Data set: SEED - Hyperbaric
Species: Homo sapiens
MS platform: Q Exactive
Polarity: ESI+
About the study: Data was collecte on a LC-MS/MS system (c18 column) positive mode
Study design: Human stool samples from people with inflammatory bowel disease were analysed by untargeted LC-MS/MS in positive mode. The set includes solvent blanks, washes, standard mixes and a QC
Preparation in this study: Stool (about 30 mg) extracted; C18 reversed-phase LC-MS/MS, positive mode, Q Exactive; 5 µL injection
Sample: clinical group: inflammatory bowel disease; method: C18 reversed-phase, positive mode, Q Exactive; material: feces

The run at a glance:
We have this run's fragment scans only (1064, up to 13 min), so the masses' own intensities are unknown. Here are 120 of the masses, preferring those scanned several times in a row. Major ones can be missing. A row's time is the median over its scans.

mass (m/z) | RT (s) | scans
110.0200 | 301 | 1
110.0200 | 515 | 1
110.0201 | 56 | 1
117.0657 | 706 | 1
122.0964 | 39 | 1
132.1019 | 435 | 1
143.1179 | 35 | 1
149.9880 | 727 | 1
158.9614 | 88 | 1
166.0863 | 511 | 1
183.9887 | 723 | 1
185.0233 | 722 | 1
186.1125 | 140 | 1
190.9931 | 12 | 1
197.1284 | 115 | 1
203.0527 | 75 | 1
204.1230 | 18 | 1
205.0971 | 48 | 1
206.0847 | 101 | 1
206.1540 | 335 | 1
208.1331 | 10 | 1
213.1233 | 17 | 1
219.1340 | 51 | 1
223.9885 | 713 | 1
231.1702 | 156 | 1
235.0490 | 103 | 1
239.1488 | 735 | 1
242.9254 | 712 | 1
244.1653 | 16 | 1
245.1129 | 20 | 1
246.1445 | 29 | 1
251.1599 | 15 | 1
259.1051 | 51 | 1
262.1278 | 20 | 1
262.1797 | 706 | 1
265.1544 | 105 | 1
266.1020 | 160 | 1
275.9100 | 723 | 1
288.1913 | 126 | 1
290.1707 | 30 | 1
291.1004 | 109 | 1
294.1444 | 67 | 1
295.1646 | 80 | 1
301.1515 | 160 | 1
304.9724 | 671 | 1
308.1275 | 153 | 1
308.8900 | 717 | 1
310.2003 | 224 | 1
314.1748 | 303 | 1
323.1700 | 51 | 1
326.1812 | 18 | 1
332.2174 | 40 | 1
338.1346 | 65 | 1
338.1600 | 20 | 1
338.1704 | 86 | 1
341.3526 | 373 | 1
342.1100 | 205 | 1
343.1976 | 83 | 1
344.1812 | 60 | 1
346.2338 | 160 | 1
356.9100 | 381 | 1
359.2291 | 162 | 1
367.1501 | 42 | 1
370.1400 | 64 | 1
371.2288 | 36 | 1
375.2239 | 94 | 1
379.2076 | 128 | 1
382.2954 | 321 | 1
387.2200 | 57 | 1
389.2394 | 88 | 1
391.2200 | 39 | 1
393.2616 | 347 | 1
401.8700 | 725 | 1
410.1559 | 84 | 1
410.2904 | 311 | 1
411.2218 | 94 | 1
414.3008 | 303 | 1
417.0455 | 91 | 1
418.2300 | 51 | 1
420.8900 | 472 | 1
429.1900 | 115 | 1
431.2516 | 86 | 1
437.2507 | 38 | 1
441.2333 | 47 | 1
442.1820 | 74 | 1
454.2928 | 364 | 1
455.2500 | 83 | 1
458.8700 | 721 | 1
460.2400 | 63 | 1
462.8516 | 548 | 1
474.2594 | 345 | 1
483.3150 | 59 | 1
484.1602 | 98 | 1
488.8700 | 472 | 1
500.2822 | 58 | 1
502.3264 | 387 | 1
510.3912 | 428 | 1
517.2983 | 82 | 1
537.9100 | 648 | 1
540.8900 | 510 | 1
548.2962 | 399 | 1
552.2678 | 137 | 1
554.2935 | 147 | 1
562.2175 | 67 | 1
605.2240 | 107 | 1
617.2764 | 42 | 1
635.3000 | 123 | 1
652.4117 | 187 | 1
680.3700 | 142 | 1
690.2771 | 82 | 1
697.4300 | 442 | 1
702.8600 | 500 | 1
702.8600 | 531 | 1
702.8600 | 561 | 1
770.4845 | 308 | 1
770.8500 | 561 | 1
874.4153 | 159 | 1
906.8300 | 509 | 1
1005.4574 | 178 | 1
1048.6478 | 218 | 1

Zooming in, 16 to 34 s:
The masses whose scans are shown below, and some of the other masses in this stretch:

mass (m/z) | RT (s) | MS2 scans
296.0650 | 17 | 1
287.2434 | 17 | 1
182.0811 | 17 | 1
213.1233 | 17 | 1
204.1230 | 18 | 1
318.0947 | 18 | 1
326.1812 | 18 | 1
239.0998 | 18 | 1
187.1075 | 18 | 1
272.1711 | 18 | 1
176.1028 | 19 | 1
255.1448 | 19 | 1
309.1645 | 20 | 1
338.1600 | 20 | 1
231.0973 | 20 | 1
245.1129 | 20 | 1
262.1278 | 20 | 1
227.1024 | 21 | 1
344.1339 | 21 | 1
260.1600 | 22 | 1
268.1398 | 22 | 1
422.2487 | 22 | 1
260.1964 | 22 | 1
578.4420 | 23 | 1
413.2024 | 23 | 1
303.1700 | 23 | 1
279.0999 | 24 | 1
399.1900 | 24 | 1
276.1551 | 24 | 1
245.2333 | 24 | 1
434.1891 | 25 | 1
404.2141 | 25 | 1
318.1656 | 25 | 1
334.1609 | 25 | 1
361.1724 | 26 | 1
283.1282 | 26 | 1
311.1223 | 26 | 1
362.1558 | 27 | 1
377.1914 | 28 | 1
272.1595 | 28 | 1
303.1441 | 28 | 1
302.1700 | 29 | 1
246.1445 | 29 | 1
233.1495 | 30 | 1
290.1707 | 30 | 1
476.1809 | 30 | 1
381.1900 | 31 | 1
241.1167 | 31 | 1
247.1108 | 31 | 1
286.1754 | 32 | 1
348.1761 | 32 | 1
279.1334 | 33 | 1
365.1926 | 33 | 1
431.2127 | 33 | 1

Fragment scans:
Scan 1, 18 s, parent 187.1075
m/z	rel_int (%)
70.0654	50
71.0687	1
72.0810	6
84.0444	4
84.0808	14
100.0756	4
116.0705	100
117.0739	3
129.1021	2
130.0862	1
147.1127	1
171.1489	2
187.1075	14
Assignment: Assigned product ions: 116.0705 C5H10NO2+, 70.0654 C4H8N+. [M+H]+ of C8H14N2O3; probably Alanyl-proline, CC(N)C(=O)N1CCCC1C(=O)O or a near isomer. Likely class: Carboxylic acids and derivatives.

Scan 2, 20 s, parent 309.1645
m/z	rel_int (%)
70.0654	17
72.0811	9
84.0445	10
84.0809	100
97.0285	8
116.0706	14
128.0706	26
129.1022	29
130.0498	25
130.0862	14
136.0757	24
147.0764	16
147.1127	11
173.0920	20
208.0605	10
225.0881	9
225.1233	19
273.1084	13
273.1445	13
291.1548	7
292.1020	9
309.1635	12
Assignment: Mass differences fit 2 H2O to 273.1445, C6H10O5 to 147.1127, C6H12O6 to 129.1022. Ion C12H25N2O7+, likely [M+H]+ of C12H24N2O7; structure open.

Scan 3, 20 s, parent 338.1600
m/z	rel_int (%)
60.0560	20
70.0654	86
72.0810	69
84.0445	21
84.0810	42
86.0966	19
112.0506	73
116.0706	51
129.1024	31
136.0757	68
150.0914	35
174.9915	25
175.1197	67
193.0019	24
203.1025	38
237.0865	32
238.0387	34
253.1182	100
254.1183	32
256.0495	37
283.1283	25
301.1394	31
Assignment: Tentative composition C17H24NO6+. The call may need more than this one scan.

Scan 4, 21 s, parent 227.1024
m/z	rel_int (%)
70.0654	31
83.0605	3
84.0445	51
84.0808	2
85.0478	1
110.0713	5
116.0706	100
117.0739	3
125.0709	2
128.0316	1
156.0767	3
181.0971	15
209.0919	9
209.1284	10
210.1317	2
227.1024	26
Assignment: Assigned ions: 116.0706 C5H10NO2+, 84.0445 C4H6NO+, 70.0654 C4H8N+. Putatively PyroGlu-Pro (C10H14N2O4, [M+H]+): O=C1CCC(C(=O)N2CCCC2C(=O)O)N1 Regioisomers cannot be ruled out by MS2.

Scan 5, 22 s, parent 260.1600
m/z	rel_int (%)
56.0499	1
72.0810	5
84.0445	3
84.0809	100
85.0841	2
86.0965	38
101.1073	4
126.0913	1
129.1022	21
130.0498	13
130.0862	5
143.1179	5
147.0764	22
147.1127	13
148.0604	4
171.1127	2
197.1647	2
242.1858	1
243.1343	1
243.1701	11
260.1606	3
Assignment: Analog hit: Lysylvaline | CC(C)C(NC(=O)C(N)CCCCN)C(=O)O | [M+H]+ | delta +13.9793 | +O -H2. Formula C11H21N3O4, [M+H]+. Likely change: CH2 oxidized to a carbonyl. The scaffold is a hypothesis.

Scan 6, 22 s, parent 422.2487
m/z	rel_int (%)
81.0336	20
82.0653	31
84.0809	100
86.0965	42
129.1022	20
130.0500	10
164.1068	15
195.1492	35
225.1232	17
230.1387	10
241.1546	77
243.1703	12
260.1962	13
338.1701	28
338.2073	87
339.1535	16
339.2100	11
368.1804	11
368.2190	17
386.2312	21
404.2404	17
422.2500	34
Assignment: Fragment formulas: 338.2073 C17H28N3O4+, 241.1546 C12H21N2O3+, 86.0965 C5H12N+, 84.0809 C5H10N+. Ion C18H36N3O8+, likely [M+H]+ of C18H35N3O8; structure open.

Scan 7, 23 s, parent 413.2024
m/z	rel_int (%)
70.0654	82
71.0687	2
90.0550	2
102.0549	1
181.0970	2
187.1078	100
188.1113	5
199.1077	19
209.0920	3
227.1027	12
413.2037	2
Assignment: Assigned ions: 187.1078 C8H15N2O3+, 70.0654 C4H8N+. Ion C18H29N4O7+, likely [M+H]+ of C18H28N4O7; structure open. Likely class: Polypeptides.
Ranked candidates for C18H28N4O7 [M+H]+: 0.20 CC(NC(=O)C1CCCN1C(=O)C(CCC(=O)O)NC(=O)C1CCCN1)C(=O)O (in silico); 0.80 not listed

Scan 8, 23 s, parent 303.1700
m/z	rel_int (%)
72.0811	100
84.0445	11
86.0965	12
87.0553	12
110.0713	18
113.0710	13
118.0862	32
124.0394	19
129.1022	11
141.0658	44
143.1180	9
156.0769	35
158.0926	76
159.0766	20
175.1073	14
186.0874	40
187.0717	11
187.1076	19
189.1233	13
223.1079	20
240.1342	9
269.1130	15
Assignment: Assigned ions: 159.0766 C6H11N2O3+, 141.0658 C6H9N2O2+, 118.0862 C5H12NO2+, 72.0811 C4H10N+. Tentative composition C17H23N2O3+.

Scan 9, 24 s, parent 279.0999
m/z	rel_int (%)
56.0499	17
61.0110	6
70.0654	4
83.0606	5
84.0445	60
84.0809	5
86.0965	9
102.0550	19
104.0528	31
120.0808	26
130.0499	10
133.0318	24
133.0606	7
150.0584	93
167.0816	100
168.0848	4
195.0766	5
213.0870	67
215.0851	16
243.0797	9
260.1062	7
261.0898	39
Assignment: Mass differences fit H2O to 261.0898, CH2O2 + H2O to 215.0851, C5H7NO3 to 150.0584. [M+H]+ of C10H18N2O5S; a weak lead is Glu-Met, CSCCC(NC(=O)C(N)CCC(=O)O)C(=O)O or something close to it. Likely class: Carboxylic acids and derivatives.

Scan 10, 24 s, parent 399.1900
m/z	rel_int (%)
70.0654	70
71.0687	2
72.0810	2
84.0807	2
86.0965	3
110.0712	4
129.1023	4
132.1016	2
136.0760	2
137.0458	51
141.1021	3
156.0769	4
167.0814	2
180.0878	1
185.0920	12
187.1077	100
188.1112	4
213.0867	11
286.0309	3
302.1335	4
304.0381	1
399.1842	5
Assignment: Ion C17H27N4O7+, likely [M+H]+ of C17H26N4O7; structure open.
Ranked candidates for C17H26N4O7 [M+H]+: 0.18 CC(NC(=O)C1CCCN1C(=O)C(CC(=O)O)NC(=O)C1CCCN1)C(=O)O (in silico); 0.82 not listed

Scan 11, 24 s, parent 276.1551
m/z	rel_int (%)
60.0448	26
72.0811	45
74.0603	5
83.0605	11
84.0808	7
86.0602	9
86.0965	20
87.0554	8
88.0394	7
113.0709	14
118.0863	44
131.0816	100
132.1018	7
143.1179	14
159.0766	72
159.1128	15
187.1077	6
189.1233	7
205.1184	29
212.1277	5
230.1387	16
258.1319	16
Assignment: Ion C11H22N3O5+, likely [M+H]+ of C11H21N3O5; structure open.
Ranked candidates for C11H21N3O5 [M+H]+: 0.41 Ser-Ala-Val, CC(NC(=O)C(N)CO)C(=O)NC(C(=O)O)C(C)C; 0.03 Ala-Ser-Val, CC(N)C(=O)NC(CO)C(=O)NC(C(=O)O)C(C)C; 0.56 not listed

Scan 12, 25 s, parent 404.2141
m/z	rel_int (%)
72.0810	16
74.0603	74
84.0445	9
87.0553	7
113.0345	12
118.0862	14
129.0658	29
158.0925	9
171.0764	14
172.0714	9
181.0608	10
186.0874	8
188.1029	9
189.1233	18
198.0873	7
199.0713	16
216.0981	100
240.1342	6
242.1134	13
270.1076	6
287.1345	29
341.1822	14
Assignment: Ion C16H30N5O7+, likely [M+H]+ of C16H29N5O7; structure open. Likely class: Carboxylic acids and derivatives.
Ranked candidates for C16H29N5O7 [M+H]+: 0.20 CC(NC(=O)C(CC(N)=O)NC(=O)C(N)C(C)O)C(=O)NC(C(=O)O)C(C)C (in silico); 0.80 not listed

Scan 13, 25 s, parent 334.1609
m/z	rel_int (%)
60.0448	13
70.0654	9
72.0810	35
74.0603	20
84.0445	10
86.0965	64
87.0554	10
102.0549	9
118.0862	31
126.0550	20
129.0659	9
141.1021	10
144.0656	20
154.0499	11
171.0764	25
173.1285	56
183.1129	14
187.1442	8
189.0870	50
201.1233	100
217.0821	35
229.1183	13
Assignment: Ion C13H24N3O7+, likely [M+H]+ of C13H23N3O7; structure open.

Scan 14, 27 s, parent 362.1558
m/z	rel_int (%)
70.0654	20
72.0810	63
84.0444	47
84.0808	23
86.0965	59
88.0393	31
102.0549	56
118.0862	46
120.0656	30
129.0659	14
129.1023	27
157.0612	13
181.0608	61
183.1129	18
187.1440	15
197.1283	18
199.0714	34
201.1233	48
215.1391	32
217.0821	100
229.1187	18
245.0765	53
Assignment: Ion C14H24N3O8+, likely [M+H]+ of C14H23N3O8; structure open.

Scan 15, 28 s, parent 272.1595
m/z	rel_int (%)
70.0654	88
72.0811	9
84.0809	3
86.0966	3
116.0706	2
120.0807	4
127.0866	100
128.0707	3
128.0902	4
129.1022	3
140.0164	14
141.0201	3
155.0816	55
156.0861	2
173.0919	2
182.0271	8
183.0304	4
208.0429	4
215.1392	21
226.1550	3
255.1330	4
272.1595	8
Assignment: [M+H]+ of C12H21N3O4; a weak lead is Gly-Pro-Val, CC(C)C(NC(=O)C1CCCN1C(=O)CN)C(=O)O or something close to it. Likely class: Polypeptides.

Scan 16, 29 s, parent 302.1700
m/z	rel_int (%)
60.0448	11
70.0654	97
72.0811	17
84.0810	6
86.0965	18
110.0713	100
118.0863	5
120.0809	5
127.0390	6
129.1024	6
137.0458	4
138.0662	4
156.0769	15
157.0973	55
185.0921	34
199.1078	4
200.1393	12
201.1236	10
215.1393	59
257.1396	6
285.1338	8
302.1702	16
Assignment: Ion C13H24N3O5+, likely [M+H]+ of C13H23N3O5; structure open. Likely class: Carboxylic acids and derivatives.

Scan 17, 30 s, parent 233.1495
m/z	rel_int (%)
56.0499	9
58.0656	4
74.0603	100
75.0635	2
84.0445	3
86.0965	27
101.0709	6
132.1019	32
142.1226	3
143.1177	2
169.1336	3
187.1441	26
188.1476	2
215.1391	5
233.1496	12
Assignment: Mass differences fit CH2O2 to 187.1441. Ion C10H21N2O4+, likely [M+H]+ of C10H20N2O4; structure open. Likely class: Carboxylic acids and derivatives.

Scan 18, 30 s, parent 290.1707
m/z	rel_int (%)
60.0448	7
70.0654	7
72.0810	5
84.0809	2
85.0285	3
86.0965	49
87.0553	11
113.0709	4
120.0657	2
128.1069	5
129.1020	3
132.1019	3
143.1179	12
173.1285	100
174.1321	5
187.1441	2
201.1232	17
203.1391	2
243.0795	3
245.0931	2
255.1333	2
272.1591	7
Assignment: Peaks explained: 173.1285 C8H17N2O2+, 86.0965 C5H12N+. Ion C12H24N3O5+, likely [M+H]+ of C12H23N3O5; structure open. Likely class: Carboxylic acids and derivatives.
Ranked candidates for C12H23N3O5 [M+H]+: 0.08 Leu-Ser-Ala, CC(C)CC(N)C(=O)NC(CO)C(=O)NC(C)C(=O)O; 0.07 Ser-Leu-Ala, CC(C)CC(NC(=O)C(N)CO)C(=O)NC(C)C(=O)O; 0.06 Gly-Leu-Thr, CC(C)CC(NC(=O)CN)C(=O)NC(C(=O)O)C(C)O; 0.79 not listed

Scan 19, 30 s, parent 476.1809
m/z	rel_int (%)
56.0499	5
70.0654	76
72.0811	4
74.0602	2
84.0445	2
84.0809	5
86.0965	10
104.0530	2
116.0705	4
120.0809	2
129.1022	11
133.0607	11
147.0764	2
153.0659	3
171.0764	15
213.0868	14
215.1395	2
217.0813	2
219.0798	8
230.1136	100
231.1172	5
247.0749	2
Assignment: Assigned product ions: 230.1136 C9H16N3O4+, 171.0764 C7H11N2O3+, 70.0654 C4H8N+. The ion is C18H30N5O8S+. Likely class: Carboxylic acids and derivatives.

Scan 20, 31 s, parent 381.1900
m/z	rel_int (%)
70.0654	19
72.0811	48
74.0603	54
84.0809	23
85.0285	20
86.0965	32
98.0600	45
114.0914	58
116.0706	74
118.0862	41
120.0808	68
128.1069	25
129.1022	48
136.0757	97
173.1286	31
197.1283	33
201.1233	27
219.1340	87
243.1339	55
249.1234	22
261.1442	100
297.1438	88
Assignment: Low-mass fragments fit 136.0757 C8H10NO+, 120.0808 C8H10N+, 116.0706 C5H10NO2+, 114.0914 C6H12NO+, 74.0603 C3H8NO+. Commonly read as 136.0757 (tyrosine immonium), 120.0808 (phenylalanine immonium), though other structures fit. No confident formula. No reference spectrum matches.

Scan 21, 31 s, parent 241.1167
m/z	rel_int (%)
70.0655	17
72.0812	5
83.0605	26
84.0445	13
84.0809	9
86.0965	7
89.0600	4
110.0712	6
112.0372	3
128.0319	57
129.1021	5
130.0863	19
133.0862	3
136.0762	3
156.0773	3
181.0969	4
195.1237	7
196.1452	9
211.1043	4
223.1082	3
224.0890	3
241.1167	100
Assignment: Ion C9H18N2NaO4+, likely [M+Na]+ of C9H18N2O4; structure open. Likely class: Carboxylic acids and derivatives.

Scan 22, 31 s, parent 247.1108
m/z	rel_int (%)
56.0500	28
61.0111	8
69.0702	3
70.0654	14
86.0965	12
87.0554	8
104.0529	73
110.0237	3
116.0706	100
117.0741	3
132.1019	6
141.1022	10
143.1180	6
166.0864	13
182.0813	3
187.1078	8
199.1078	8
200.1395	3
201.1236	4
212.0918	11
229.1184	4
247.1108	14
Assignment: The ion is C10H19N2O3S+. Likely class: Carboxylic acids and derivatives. May be an in-source fragment.

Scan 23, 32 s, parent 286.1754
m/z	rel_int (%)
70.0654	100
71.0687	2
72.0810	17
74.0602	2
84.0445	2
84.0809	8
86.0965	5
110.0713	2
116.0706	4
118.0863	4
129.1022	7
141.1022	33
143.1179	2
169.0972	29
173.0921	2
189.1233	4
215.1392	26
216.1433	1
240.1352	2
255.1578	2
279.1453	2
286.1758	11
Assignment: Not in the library, but it fragments like alanylprolyllysine (CC(N)C(=O)N1CCCC1C(=O)NC(CCCCN)C(=O)O) offset by -29.0265 = -CH3N. That gives C13H23N3O4 ([M+H]+). Treat the relationship as a lead only.

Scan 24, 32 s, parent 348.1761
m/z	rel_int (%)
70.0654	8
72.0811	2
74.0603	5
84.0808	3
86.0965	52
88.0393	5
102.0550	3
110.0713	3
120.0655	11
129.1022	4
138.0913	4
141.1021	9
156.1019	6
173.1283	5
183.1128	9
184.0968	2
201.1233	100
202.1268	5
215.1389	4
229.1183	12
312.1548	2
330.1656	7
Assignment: Assigned ions: 229.1183 C10H17N2O4+, 201.1233 C9H17N2O3+, 183.1128 C9H15N2O2+, 141.1021 C7H13N2O+, 120.0655 C4H10NO3+, 86.0965 C5H12N+. Ion C14H26N3O7+, likely [M+H]+ of C14H25N3O7; structure open. Likely class: Polypeptides.
Ranked candidates for C14H25N3O7 [M+H]+: 0.13 Asp-Leu-Thr, CC(C)CC(NC(=O)C(N)CC(=O)O)C(=O)NC(C(=O)O)C(C)O; 0.07 Asp-Ile-Thr, CCC(C)C(NC(=O)C(N)CC(=O)O)C(=O)NC(C(=O)O)C(C)O; 0.80 not listed

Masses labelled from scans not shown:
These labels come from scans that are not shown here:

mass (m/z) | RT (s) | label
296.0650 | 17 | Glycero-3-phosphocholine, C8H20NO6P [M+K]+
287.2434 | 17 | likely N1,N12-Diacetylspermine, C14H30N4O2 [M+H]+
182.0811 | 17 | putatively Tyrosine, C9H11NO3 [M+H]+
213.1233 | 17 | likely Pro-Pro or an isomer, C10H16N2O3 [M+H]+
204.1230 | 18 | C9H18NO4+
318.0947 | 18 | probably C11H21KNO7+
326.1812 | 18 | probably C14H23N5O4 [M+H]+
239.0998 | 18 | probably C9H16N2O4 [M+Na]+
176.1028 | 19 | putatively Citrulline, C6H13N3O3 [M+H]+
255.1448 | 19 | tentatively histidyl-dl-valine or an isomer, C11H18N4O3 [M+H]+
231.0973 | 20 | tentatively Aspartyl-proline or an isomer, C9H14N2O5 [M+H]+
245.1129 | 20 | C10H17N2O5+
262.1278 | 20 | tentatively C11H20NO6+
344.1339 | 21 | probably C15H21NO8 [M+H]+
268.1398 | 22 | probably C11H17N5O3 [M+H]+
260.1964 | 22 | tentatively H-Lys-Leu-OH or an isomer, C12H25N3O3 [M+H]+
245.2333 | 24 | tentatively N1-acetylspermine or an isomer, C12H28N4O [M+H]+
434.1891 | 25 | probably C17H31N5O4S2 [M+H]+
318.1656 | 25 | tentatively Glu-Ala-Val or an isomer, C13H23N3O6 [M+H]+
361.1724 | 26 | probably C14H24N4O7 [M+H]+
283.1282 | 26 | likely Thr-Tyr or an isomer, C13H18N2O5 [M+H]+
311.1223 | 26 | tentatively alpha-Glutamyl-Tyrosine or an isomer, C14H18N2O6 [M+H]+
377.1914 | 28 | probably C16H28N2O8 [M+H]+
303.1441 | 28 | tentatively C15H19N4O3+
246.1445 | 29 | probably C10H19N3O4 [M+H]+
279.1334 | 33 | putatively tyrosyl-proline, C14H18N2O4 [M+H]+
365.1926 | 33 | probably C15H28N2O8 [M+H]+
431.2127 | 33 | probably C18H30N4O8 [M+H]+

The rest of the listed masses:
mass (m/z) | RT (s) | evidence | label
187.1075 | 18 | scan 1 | likely Alanyl-proline or an isomer, C8H14N2O3 [M+H]+
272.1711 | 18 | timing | probably [M+NH4]+ of the molecule that gives 255.1448 (tentatively histidyl-dl-valine or an isomer)
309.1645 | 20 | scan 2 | probably C12H24N2O7 [M+H]+
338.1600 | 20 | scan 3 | tentatively C17H24NO6+
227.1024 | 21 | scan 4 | putatively PyroGlu-Pro, C10H14N2O4 [M+H]+
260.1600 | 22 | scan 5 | probably C11H21N3O4 [M+H]+
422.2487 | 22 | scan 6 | probably C18H35N3O8 [M+H]+
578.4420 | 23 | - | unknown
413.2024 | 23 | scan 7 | probably C18H28N4O7 [M+H]+
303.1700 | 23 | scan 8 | tentatively C17H23N2O3+
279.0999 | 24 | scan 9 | tentatively Glu-Met or an isomer, C10H18N2O5S [M+H]+
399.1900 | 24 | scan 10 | probably C17H26N4O7 [M+H]+
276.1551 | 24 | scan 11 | probably C11H21N3O5 [M+H]+
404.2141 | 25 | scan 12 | probably C16H29N5O7 [M+H]+
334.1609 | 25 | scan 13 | probably C13H23N3O7 [M+H]+
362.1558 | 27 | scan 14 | probably C14H23N3O8 [M+H]+
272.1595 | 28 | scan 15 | tentatively Gly-Pro-Val or an isomer, C12H21N3O4 [M+H]+
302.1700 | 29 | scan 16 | probably C13H23N3O5 [M+H]+
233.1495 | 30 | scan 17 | probably C10H20N2O4 [M+H]+
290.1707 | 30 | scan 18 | probably C12H23N3O5 [M+H]+
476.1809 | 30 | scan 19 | C18H30N5O8S+
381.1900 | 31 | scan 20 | unknown
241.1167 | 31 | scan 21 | probably C9H18N2O4 [M+Na]+
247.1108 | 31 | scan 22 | C10H19N2O3S+
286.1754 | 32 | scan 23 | probably C13H23N3O4 [M+H]+
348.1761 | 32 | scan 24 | probably C14H25N3O7 [M+H]+

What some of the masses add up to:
- At 19 s, 2 masses probably come from one molecule, tentatively histidyl-dl-valine or an isomer (C11H18N4O3): 255.1448 [M+H]+ and 272.1711 [M+NH4]+.